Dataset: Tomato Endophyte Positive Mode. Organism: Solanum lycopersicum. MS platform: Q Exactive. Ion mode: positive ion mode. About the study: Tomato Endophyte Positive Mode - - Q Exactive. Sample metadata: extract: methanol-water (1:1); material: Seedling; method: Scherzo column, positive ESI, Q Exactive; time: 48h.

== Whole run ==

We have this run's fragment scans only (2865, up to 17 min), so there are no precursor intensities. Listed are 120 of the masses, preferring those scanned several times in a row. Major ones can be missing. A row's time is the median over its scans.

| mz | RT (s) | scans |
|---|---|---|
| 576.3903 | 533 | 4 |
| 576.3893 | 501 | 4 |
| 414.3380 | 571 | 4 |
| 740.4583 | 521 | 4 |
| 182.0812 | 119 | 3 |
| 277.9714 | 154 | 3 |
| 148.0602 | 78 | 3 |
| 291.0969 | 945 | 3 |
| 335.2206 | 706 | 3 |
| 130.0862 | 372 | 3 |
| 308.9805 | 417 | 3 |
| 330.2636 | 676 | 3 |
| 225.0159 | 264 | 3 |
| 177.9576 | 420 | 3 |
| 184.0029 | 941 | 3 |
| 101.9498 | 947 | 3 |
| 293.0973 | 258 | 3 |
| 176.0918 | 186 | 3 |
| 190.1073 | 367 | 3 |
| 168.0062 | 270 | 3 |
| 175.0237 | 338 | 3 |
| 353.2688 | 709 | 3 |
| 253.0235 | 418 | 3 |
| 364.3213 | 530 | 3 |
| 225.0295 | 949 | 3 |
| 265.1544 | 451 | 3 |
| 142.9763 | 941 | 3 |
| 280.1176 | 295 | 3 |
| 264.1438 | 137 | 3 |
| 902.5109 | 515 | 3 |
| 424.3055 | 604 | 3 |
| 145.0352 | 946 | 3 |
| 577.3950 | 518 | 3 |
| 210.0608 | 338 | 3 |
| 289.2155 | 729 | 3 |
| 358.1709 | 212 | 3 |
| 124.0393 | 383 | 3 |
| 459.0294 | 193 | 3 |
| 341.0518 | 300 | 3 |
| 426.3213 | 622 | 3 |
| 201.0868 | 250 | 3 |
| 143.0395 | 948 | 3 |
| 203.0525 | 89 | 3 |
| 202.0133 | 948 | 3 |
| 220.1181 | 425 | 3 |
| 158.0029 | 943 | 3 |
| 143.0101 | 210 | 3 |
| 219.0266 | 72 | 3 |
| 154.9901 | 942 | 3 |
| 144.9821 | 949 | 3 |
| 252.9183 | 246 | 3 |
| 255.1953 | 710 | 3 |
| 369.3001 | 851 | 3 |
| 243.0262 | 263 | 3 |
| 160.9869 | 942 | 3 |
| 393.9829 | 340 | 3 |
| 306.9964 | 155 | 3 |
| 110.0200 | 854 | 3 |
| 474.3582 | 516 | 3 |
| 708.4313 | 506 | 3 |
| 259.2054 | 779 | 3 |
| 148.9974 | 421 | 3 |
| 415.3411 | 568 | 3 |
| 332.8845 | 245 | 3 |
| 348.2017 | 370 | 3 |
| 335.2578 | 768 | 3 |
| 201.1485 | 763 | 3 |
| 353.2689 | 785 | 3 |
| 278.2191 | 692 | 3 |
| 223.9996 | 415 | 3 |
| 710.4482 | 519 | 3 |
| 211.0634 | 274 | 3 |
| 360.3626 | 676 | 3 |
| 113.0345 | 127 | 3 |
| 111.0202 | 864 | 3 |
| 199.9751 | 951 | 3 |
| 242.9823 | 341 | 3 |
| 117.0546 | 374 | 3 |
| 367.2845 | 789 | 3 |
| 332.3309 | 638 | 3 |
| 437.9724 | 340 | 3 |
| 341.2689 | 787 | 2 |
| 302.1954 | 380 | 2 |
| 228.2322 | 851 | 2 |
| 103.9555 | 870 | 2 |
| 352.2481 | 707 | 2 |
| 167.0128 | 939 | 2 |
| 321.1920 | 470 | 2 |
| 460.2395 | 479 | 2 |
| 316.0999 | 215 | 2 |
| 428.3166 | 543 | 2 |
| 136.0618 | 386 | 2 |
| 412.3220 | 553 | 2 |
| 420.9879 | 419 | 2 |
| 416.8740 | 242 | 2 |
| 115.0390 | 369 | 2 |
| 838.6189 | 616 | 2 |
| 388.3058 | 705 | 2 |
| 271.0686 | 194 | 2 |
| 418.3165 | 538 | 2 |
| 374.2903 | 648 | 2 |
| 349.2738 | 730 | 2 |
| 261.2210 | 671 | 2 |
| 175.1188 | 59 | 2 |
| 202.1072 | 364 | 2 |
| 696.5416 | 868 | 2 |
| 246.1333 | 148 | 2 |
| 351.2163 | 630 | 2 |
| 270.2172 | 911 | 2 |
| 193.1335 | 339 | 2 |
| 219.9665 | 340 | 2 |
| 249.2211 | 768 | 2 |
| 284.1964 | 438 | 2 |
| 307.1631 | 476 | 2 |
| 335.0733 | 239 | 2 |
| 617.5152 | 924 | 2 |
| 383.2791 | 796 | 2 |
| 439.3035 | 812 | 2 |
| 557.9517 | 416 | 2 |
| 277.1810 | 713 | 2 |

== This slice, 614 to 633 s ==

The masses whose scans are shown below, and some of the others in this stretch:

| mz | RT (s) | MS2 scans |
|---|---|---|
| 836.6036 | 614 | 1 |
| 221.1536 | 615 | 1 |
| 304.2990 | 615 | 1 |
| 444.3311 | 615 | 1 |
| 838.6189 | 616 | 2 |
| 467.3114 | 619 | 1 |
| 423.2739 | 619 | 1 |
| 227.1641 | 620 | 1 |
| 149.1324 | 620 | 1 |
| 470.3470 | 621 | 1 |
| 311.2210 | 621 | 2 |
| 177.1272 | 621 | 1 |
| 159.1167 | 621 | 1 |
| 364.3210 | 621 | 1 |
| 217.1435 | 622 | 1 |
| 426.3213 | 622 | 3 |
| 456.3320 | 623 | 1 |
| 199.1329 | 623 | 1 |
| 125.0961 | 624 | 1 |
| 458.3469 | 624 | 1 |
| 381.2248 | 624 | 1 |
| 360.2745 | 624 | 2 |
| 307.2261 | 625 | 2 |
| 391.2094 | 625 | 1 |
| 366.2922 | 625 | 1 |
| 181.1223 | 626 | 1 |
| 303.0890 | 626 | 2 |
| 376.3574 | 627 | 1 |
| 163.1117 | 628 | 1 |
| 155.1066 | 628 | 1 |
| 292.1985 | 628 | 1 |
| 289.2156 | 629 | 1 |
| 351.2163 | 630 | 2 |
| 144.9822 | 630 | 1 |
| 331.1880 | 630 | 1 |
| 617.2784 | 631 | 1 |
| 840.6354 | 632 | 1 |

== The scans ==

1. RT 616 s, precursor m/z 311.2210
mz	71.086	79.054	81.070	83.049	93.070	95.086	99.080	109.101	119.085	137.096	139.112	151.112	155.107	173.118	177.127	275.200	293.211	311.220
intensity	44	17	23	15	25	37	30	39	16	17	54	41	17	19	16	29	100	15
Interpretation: The ion is C18H31O4+. Confidence 1.00.
Peak assignments: 311.220 C18H31O4+ (precursor) | 293.211 C18H29O3+ (H2O lost) | 275.200 C18H27O2+ (2 H2O lost) | 177.127 C12H17O+ | 173.118 C9H17O3+ | 155.107 C9H15O2+ | 151.112 C10H15O+ | 139.112 C9H15O+ | 137.096 C9H13O+ | 119.085 C9H11+ | 109.101 C8H13+ | 99.080 C6H11O+ | 95.086 C7H11+ | 93.070 C7H9+ | 83.049 C5H7O+ | 81.070 C6H9+ | 79.054 C6H7+ | 71.086 C5H11+

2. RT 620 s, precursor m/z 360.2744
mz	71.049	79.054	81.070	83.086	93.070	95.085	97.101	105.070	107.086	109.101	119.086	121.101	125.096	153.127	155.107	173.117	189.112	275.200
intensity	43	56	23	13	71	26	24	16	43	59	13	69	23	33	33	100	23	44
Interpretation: Likely formula C19H34O5 ([M+NH4]+, ion C19H38NO5+). Confidence 0.97.
Peak assignments: 275.200 C18H27O2+ | 189.112 C9H17O4+ | 173.117 C9H17O3+ | 155.107 C9H15O2+ | 153.127 C10H17O+ | 125.096 C8H13O+ | 121.101 C9H13+ | 119.086 C9H11+ | 109.101 C8H13+ | 107.086 C8H11+ | 105.070 C8H9+ | 97.101 C7H13+ | 95.085 C7H11+ | 93.070 C7H9+ | 83.086 C6H11+ | 81.070 C6H9+ | 79.054 C6H7+ | 71.049 C4H7O+

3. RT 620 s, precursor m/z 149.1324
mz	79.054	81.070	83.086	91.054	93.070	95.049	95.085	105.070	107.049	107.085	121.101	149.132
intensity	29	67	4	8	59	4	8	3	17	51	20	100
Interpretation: The ion is C11H17+. Confidence 1.00.
Peak assignments: 149.132 C11H17+ (precursor) | 121.101 C9H13+ (C2H4 lost) | 107.085 C8H11+ (C3H6 lost) | 105.070 C8H9+ (C3H8 lost) | 95.085 C7H11+ (C4H6 lost) | 93.070 C7H9+ (C4H8 lost) | 91.054 C7H7+ (C4H10 lost) | 83.086 C6H11+ (C5H6 lost) | 81.070 C6H9+ (C5H8 lost) | 79.054 C6H7+ (C5H10 lost)

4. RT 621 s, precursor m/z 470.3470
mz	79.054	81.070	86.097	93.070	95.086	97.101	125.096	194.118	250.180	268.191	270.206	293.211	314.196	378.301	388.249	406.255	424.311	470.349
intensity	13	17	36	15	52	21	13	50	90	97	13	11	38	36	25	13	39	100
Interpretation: Tentative composition C26H48NO6+. Confidence 0.77.
Peak assignments: 470.349 C26H48NO6+ (precursor) | 378.301 C23H40NO3+ (C3H8O3 lost) | 314.196 C16H28NO5+ | 293.211 C18H29O3+ | 270.206 C15H28NO3+ | 268.191 C15H26NO3+ | 250.180 C15H24NO2+ | 194.118 C11H16NO2+ | 125.096 C8H13O+ | 97.101 C7H13+ | 95.086 C7H11+ | 93.070 C7H9+ | 86.097 C5H12N+ | 81.070 C6H9+ | 79.054 C6H7+

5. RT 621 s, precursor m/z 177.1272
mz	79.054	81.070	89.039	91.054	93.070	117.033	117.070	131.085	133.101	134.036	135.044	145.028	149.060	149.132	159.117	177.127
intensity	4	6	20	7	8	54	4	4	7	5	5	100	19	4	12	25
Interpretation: The ion is C12H17O+. Much of the strong signal is not assigned to this ion.

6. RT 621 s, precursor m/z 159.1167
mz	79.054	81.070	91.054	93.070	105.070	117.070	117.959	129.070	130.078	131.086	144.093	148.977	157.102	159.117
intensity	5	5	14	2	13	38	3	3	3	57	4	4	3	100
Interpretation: The ion is C12H15+. Confidence 1.00.
Peak assignments: 159.117 C12H15+ (precursor) | 131.086 C10H11+ (C2H4 lost) | 129.070 C10H9+ (C2H6 lost) | 117.070 C9H9+ (C3H6 lost) | 105.070 C8H9+ (C4H6 lost) | 93.070 C7H9+ (C5H6 lost) | 91.054 C7H7+ (C5H8 lost) | 81.070 C6H9+ (C6H6 lost) | 79.054 C6H7+ (C6H8 lost)

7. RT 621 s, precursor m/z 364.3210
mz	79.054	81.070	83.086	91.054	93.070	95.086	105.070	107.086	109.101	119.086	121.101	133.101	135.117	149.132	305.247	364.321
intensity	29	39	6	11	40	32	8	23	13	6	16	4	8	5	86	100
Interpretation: Likely formula C23H42NO2 ([M]+, ion C23H42NO2+). Confidence 0.88.
Peak assignments: 364.321 C23H42NO2+ (precursor) | 305.247 C20H33O2+ (C3H9N lost) | 149.132 C11H17+ | 135.117 C10H15+ | 133.101 C10H13+ | 121.101 C9H13+ | 119.086 C9H11+ | 109.101 C8H13+ | 107.086 C8H11+ | 105.070 C8H9+ | 95.086 C7H11+ | 93.070 C7H9+ | 91.054 C7H7+ | 83.086 C6H11+ | 81.070 C6H9+ | 79.054 C6H7+

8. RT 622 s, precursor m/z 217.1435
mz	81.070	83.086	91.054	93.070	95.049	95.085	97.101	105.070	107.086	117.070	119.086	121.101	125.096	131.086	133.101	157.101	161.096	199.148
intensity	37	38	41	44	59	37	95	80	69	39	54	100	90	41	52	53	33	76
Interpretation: Likely formula C11H20O4 ([M+H]+, ion C11H21O4+). Confidence 0.95.
Peak assignments: 133.101 C10H13+ | 131.086 C10H11+ | 125.096 C8H13O+ (C3H8O3 lost) | 121.101 C9H13+ | 119.086 C9H11+ | 117.070 C9H9+ | 107.086 C8H11+ | 105.070 C8H9+ | 97.101 C7H13+ | 95.085 C7H11+ | 95.049 C6H7O+ | 93.070 C7H9+ | 91.054 C7H7+ | 83.086 C6H11+ | 81.070 C6H9+

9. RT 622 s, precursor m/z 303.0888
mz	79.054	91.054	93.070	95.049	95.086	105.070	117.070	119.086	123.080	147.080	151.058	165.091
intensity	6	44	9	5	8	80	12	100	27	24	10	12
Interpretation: Tentative composition C16H15O6+. Confidence 0.73.
Peak assignments: 147.080 C10H11O+ | 123.080 C8H11O+ | 119.086 C9H11+ | 117.070 C9H9+ | 105.070 C8H9+ | 95.049 C6H7O+ | 93.070 C7H9+ | 91.054 C7H7+ | 79.054 C6H7+

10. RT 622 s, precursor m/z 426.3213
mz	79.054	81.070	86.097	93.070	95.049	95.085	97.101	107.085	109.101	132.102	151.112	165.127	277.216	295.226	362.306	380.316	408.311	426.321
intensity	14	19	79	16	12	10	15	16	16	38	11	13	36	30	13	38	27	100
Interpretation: The ion is C24H44NO5+. Confidence 0.99.
Peak assignments: 426.321 C24H44NO5+ (precursor) | 408.311 C24H42NO4+ (H2O lost) | 380.316 C23H42NO3+ (CH2O2 lost) | 362.306 C23H40NO2+ (CH2O2 + H2O lost) | 295.226 C18H31O3+ | 277.216 C18H29O2+ | 165.127 C11H17O+ | 151.112 C10H15O+ | 132.102 C6H14NO2+ | 109.101 C8H13+ | 107.085 C8H11+ | 97.101 C7H13+ | 95.085 C7H11+ | 95.049 C6H7O+ | 93.070 C7H9+ | 86.097 C5H12N+ | 81.070 C6H9+ | 79.054 C6H7+

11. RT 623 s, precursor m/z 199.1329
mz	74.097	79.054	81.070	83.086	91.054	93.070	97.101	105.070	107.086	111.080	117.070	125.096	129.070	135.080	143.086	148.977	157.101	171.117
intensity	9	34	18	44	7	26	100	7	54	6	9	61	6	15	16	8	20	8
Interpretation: Elutes with scan 8, and the two masses fit one molecule, C11H20O4, as [M+H]+ there and [M+H-H2O]+ here. The ion is then C11H19O3+.
Peak assignments: 135.080 C9H11O+ | 129.070 C10H9+ | 125.096 C8H13O+ (C3H6O2 lost) | 117.070 C9H9+ | 111.080 C7H11O+ (C4H8O2 lost) | 107.086 C8H11+ (C3H8O3 lost) | 105.070 C8H9+ | 97.101 C7H13+ | 93.070 C7H9+ | 91.054 C7H7+ | 83.086 C6H11+ | 81.070 C6H9+ | 79.054 C6H7+
Candidates for C11H20O4 [M+H-H2O]+, with the chance of each: azelaic acid monoethyl ester, CCOC(=O)CCCCCCCC(=O)O (0.15) | something else (0.85)

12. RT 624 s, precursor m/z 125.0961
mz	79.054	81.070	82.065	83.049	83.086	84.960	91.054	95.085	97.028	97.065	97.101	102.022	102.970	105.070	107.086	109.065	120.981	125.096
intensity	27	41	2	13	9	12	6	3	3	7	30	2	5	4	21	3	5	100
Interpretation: The ion is C8H13O+. May be an in-source fragment. Confidence 1.00.
Peak assignments: 125.096 C8H13O+ (precursor) | 109.065 C7H9O+ (CH4 lost) | 107.086 C8H11+ (H2O lost) | 97.101 C7H13+ (CO lost) | 97.065 C6H9O+ (C2H4 lost) | 95.085 C7H11+ (CH2O lost) | 91.054 C7H7+ | 83.086 C6H11+ (C2H2O lost) | 83.049 C5H7O+ (C3H6 lost) | 81.070 C6H9+ (C2H4O lost) | 79.054 C6H7+ (C2H6O lost)

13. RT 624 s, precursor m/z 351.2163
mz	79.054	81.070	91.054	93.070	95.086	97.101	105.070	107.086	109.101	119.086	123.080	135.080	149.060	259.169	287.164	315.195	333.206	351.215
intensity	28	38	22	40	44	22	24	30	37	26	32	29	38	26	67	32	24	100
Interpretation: The ion is C20H31O5+. Confidence 0.99.
Peak assignments: 351.215 C20H31O5+ (precursor) | 333.206 C20H29O4+ (H2O lost) | 315.195 C20H27O3+ (2 H2O lost) | 287.164 C18H23O3+ | 259.169 C17H23O2+ (C3H8O3 lost) | 149.060 C9H9O2+ | 135.080 C9H11O+ | 123.080 C8H11O+ | 119.086 C9H11+ | 109.101 C8H13+ | 107.086 C8H11+ | 105.070 C8H9+ | 97.101 C7H13+ | 95.086 C7H11+ | 93.070 C7H9+ | 91.054 C7H7+ | 81.070 C6H9+ | 79.054 C6H7+

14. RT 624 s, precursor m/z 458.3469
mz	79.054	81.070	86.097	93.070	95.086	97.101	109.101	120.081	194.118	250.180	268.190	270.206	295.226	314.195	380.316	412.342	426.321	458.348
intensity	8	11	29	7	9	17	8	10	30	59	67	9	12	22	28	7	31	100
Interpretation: Formula C25H47NO6 ([M+H]+), rings plus double bonds: 3. No structure assigned.
Peak assignments: 458.348 C25H48NO6+ (precursor) | 426.321 C24H44NO5+ (CH4O lost) | 412.342 C24H46NO4+ (CH2O2 lost) | 380.316 C23H42NO3+ (C2H6O3 lost) | 314.195 C16H28NO5+ | 295.226 C18H31O3+ | 270.206 C15H28NO3+ | 268.190 C15H26NO3+ | 250.180 C15H24NO2+ | 194.118 C11H16NO2+ | 120.081 C8H10N+ | 109.101 C8H13+ | 97.101 C7H13+ | 95.086 C7H11+ | 93.070 C7H9+ | 86.097 C5H12N+ | 81.070 C6H9+ | 79.054 C6H7+

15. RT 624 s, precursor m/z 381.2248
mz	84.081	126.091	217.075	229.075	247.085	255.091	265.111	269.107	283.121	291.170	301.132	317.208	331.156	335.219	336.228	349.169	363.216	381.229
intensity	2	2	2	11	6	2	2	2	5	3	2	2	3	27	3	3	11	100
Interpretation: Losses from the precursor: H2O to 363.216, CH2O2 to 335.219. Fragments with one fitting formula: 126.091 C7H12NO+, 84.081 C5H10N+.

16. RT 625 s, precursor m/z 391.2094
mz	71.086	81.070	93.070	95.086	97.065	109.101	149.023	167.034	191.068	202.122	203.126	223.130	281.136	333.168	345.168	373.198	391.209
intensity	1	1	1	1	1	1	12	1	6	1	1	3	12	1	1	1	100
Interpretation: Likely formula C20H32O6 ([M+Na]+, ion C20H32NaO6+). Confidence 0.97.
Peak assignments: 391.209 C20H32NaO6+ (precursor) | 373.198 C20H30NaO5+ (H2O lost) | 345.168 C18H26NaO5+ (C2H6O lost) | 281.136 C13H22NaO5+ | 223.130 C11H20NaO3+ | 191.068 C9H12NaO3+ | 167.034 C8H7O4+ | 149.023 C8H5O3+ | 109.101 C8H13+ | 97.065 C6H9O+ | 95.086 C7H11+ | 93.070 C7H9+ | 81.070 C6H9+ | 71.086 C5H11+

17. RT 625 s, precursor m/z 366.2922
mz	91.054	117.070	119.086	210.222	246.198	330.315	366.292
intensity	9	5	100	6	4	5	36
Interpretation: Tentative composition C23H41ClN+. Confidence 0.82.
Peak assignments: 366.292 C23H41ClN+ (precursor) | 330.315 C23H40N+ (HCl lost) | 246.198 C14H29ClN+ | 210.222 C14H28N+ | 119.086 C9H11+ | 117.070 C9H9+ | 91.054 C7H7+

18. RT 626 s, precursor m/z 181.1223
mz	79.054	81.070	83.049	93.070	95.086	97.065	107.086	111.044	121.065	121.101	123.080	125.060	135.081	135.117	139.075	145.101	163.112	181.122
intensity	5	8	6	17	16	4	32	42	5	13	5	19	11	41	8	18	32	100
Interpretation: Likely formula C11H16O2 ([M+H]+, ion C11H17O2+). Confidence 0.84.
Peak assignments: 181.122 C11H17O2+ (precursor) | 163.112 C11H15O+ (H2O lost) | 145.101 C11H13+ (2 H2O lost) | 139.075 C8H11O2+ (C3H6 lost) | 135.117 C10H15+ (CH2O2 lost) | 135.081 C9H11O+ (C2H6O lost) | 125.060 C7H9O2+ (C4H8 lost) | 123.080 C8H11O+ (C3H6O lost) | 121.101 C9H13+ (C2H4O2 lost) | 121.065 C8H9O+ (C3H8O lost) | 111.044 C6H7O2+ (C5H10 lost) | 107.086 C8H11+ (C3H6O2 lost) | 97.065 C6H9O+ (C5H8O lost) | 95.086 C7H11+ (C4H6O2 lost) | 93.070 C7H9+ (C4H8O2 lost) | 83.049 C5H7O+ (C6H10O lost) | 81.070 C6H9+ | 79.054 C6H7+

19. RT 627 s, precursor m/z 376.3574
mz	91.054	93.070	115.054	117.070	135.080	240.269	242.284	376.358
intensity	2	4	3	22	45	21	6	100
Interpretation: The ion is C25H46NO+. Confidence 1.00.
Peak assignments: 376.358 C25H46NO+ (precursor) | 242.284 C16H36N+ | 240.269 C16H34N+ | 135.080 C9H11O+ | 117.070 C9H9+ | 115.054 C9H7+ | 93.070 C7H9+ | 91.054 C7H7+
Candidates for C25H46NO [M]+, with the chance of each: [2-(1-hydroxyethyl)phenyl]methyl-dimethyl-tetradecylazanium, CCCCCCCCCCCCCC[N+](C)(C)Cc1ccccc1C(C)O (0.13) | something else (0.87)

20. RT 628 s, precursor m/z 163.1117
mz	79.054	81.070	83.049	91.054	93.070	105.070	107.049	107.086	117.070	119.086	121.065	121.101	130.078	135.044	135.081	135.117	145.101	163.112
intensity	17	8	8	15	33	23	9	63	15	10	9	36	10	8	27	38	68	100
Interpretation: The ion is C11H15O+. Confidence 1.00.
Peak assignments: 163.112 C11H15O+ (precursor) | 145.101 C11H13+ (H2O lost) | 135.117 C10H15+ (CO lost) | 135.081 C9H11O+ (C2H4 lost) | 130.078 C10H10+• | 121.101 C9H13+ (C2H2O lost) | 121.065 C8H9O+ (C3H6 lost) | 119.086 C9H11+ (C2H4O lost) | 117.070 C9H9+ (C2H6O lost) | 107.086 C8H11+ (C3H4O lost) | 107.049 C7H7O+ (C4H8 lost) | 105.070 C8H9+ (C3H6O lost) | 93.070 C7H9+ (C4H6O lost) | 91.054 C7H7+ (C4H8O lost) | 83.049 C5H7O+ (C6H8 lost) | 81.070 C6H9+ (C5H6O lost) | 79.054 C6H7+ (C5H8O lost)

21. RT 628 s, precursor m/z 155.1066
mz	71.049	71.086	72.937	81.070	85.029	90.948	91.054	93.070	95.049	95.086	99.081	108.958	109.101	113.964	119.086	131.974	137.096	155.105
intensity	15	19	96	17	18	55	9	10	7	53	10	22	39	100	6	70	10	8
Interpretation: Likely formula C9H14O2 ([M+H]+, ion C9H15O2+). Much of the strong signal is not assigned to this ion.

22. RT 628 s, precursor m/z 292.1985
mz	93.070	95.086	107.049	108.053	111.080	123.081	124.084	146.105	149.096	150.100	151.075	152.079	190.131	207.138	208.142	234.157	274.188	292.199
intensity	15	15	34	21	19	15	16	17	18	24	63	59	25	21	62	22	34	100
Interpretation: The ion is C18H27O3+. The selected precursor is its M+1 isotope peak.

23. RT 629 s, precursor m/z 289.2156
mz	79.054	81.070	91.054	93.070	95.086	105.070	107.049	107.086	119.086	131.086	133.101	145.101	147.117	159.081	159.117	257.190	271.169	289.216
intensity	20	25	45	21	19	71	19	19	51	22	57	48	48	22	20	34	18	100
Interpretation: The ion is C19H29O2+. Confidence 1.00.
Peak assignments: 289.216 C19H29O2+ (precursor) | 257.190 C18H25O+ (CH4O lost) | 159.117 C12H15+ | 159.081 C11H11O+ | 147.117 C11H15+ | 145.101 C11H13+ | 133.101 C10H13+ | 131.086 C10H11+ | 119.086 C9H11+ | 107.086 C8H11+ | 107.049 C7H7O+ | 105.070 C8H9+ | 95.086 C7H11+ | 93.070 C7H9+ | 91.054 C7H7+ | 81.070 C6H9+ | 79.054 C6H7+

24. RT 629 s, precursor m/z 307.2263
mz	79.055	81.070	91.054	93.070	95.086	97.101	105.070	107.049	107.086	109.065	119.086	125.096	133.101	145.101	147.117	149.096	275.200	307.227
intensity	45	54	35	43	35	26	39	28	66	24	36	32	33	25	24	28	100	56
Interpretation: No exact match. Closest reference: FA 18:2;O3 ([M+H-2H2O]+ 293.2111), shifted by +14.0157 (+CH2). That gives C19H31O3+. Probably one more CH2 (methylated form or homolog); the site is not known. Treat the relationship as a lead only.
Peak assignments: 307.227 C19H31O3+ (precursor) | 275.200 C18H27O2+ (CH4O lost) | 149.096 C10H13O+ | 147.117 C11H15+ | 145.101 C11H13+ | 133.101 C10H13+ | 125.096 C8H13O+ | 119.086 C9H11+ | 109.065 C7H9O+ | 107.086 C8H11+ | 107.049 C7H7O+ | 105.070 C8H9+ | 97.101 C7H13+ | 95.086 C7H11+ | 93.070 C7H9+ | 91.054 C7H7+ | 81.070 C6H9+ | 79.055 C6H7+

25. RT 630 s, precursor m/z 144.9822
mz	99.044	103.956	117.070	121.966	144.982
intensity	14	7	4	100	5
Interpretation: Likely inorganic or metal-containing ion. A better scan would help confirm this. Confidence 0.78.

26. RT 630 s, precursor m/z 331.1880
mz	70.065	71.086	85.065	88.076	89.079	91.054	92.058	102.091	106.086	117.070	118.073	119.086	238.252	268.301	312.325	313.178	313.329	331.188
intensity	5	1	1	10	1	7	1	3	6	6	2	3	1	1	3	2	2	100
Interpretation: Losses from the precursor: H2O to 313.178. Fragments with one fitting formula: 119.086 C9H11+, 117.070 C9H9+, 106.086 C4H12NO2+, 102.091 C5H12NO+, 91.054 C7H7+, 88.076 C4H10NO+, 85.065 C5H9O+, 71.086 C5H11+, 70.065 C4H8N+.

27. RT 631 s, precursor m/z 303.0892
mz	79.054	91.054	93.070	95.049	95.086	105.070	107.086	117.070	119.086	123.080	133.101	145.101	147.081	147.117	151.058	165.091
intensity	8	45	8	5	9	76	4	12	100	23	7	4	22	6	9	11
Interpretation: Candidate ion formulas, none certain: C13H19O6S+, score 0.81; C16H16ClN2O2+, score 0.18. The first would be C13H18O6S as [M+H]+. Under C13H19O6S+: fragment formulas: 165.091 C10H13O2+, 151.058 C9H11S+, 147.117 C11H15+, 147.081 C10H11O+, 145.101 C11H13+, 133.101 C10H13+, 123.080 C8H11O+, 119.086 C9H11+, 117.070 C9H9+, 107.086 C8H11+, 105.070 C8H9+, 95.086 C7H11+, 95.049 C6H7O+, 93.070 C7H9+, 91.054 C7H7+, 79.054 C6H7+.

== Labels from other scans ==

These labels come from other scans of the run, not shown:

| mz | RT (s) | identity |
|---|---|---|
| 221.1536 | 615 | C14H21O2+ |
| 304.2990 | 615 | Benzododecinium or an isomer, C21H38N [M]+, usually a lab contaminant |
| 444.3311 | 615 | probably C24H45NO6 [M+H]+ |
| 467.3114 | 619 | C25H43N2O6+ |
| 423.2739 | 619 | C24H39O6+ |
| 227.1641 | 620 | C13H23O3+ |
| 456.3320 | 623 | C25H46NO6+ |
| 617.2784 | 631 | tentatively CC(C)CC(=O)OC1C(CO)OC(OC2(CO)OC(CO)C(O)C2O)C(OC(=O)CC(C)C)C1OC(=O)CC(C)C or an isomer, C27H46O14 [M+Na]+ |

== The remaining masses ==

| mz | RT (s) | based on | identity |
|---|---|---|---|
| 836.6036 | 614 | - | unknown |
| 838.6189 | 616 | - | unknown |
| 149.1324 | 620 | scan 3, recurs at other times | C11H17+ (perhaps background, or a peak's tail) |
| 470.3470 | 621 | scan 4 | tentatively C26H48NO6+ |
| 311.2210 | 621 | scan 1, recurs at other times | C18H31O4+ (perhaps background, or a peak's tail) |
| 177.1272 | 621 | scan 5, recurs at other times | probably C12H17O+ (the spectrum may be mixed) (perhaps background, or a peak's tail) |
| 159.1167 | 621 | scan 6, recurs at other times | C12H15+ (perhaps background, or a peak's tail) |
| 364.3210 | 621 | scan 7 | probably C23H42NO2 [M]+ |
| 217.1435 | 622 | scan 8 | probably C11H20O4 [M+H]+ |
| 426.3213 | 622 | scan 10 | C24H44NO5+ |
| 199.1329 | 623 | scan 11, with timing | probably [M+H-H2O]+ of the molecule that gives 217.1435 (C11H20O4) |
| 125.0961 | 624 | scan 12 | C8H13O+ |
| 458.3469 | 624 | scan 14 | probably C25H47NO6 [M+H]+ |
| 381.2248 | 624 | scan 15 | unknown |
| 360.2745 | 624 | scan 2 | probably C19H34O5 [M+NH4]+ |
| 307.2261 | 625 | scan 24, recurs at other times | C19H31O3+ (perhaps background, or a peak's tail) |
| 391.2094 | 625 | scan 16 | probably C20H32O6 [M+Na]+ |
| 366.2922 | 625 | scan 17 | tentatively C23H41ClN+ |
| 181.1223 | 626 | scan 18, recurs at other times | probably C11H16O2 [M+H]+ (perhaps background, or a peak's tail) |
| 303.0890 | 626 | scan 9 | tentatively C16H15O6+ |
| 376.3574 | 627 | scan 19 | C25H46NO+ |
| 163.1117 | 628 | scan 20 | C11H15O+ |
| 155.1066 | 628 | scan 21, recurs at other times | probably C9H14O2 [M+H]+ (the spectrum may be mixed) (perhaps background, or a peak's tail) |
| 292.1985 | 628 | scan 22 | perhaps an isotope peak of C18H27O3+ |
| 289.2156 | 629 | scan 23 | C19H29O2+ |
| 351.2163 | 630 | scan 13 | C20H31O5+ |
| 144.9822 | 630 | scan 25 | probably an inorganic or metal-containing ion |
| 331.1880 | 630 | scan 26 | unknown |
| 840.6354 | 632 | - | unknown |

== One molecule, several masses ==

- At 622 s, 2 masses probably come from one molecule, C11H20O4: 217.1435 [M+H]+ and 199.1329 [M+H-H2O]+.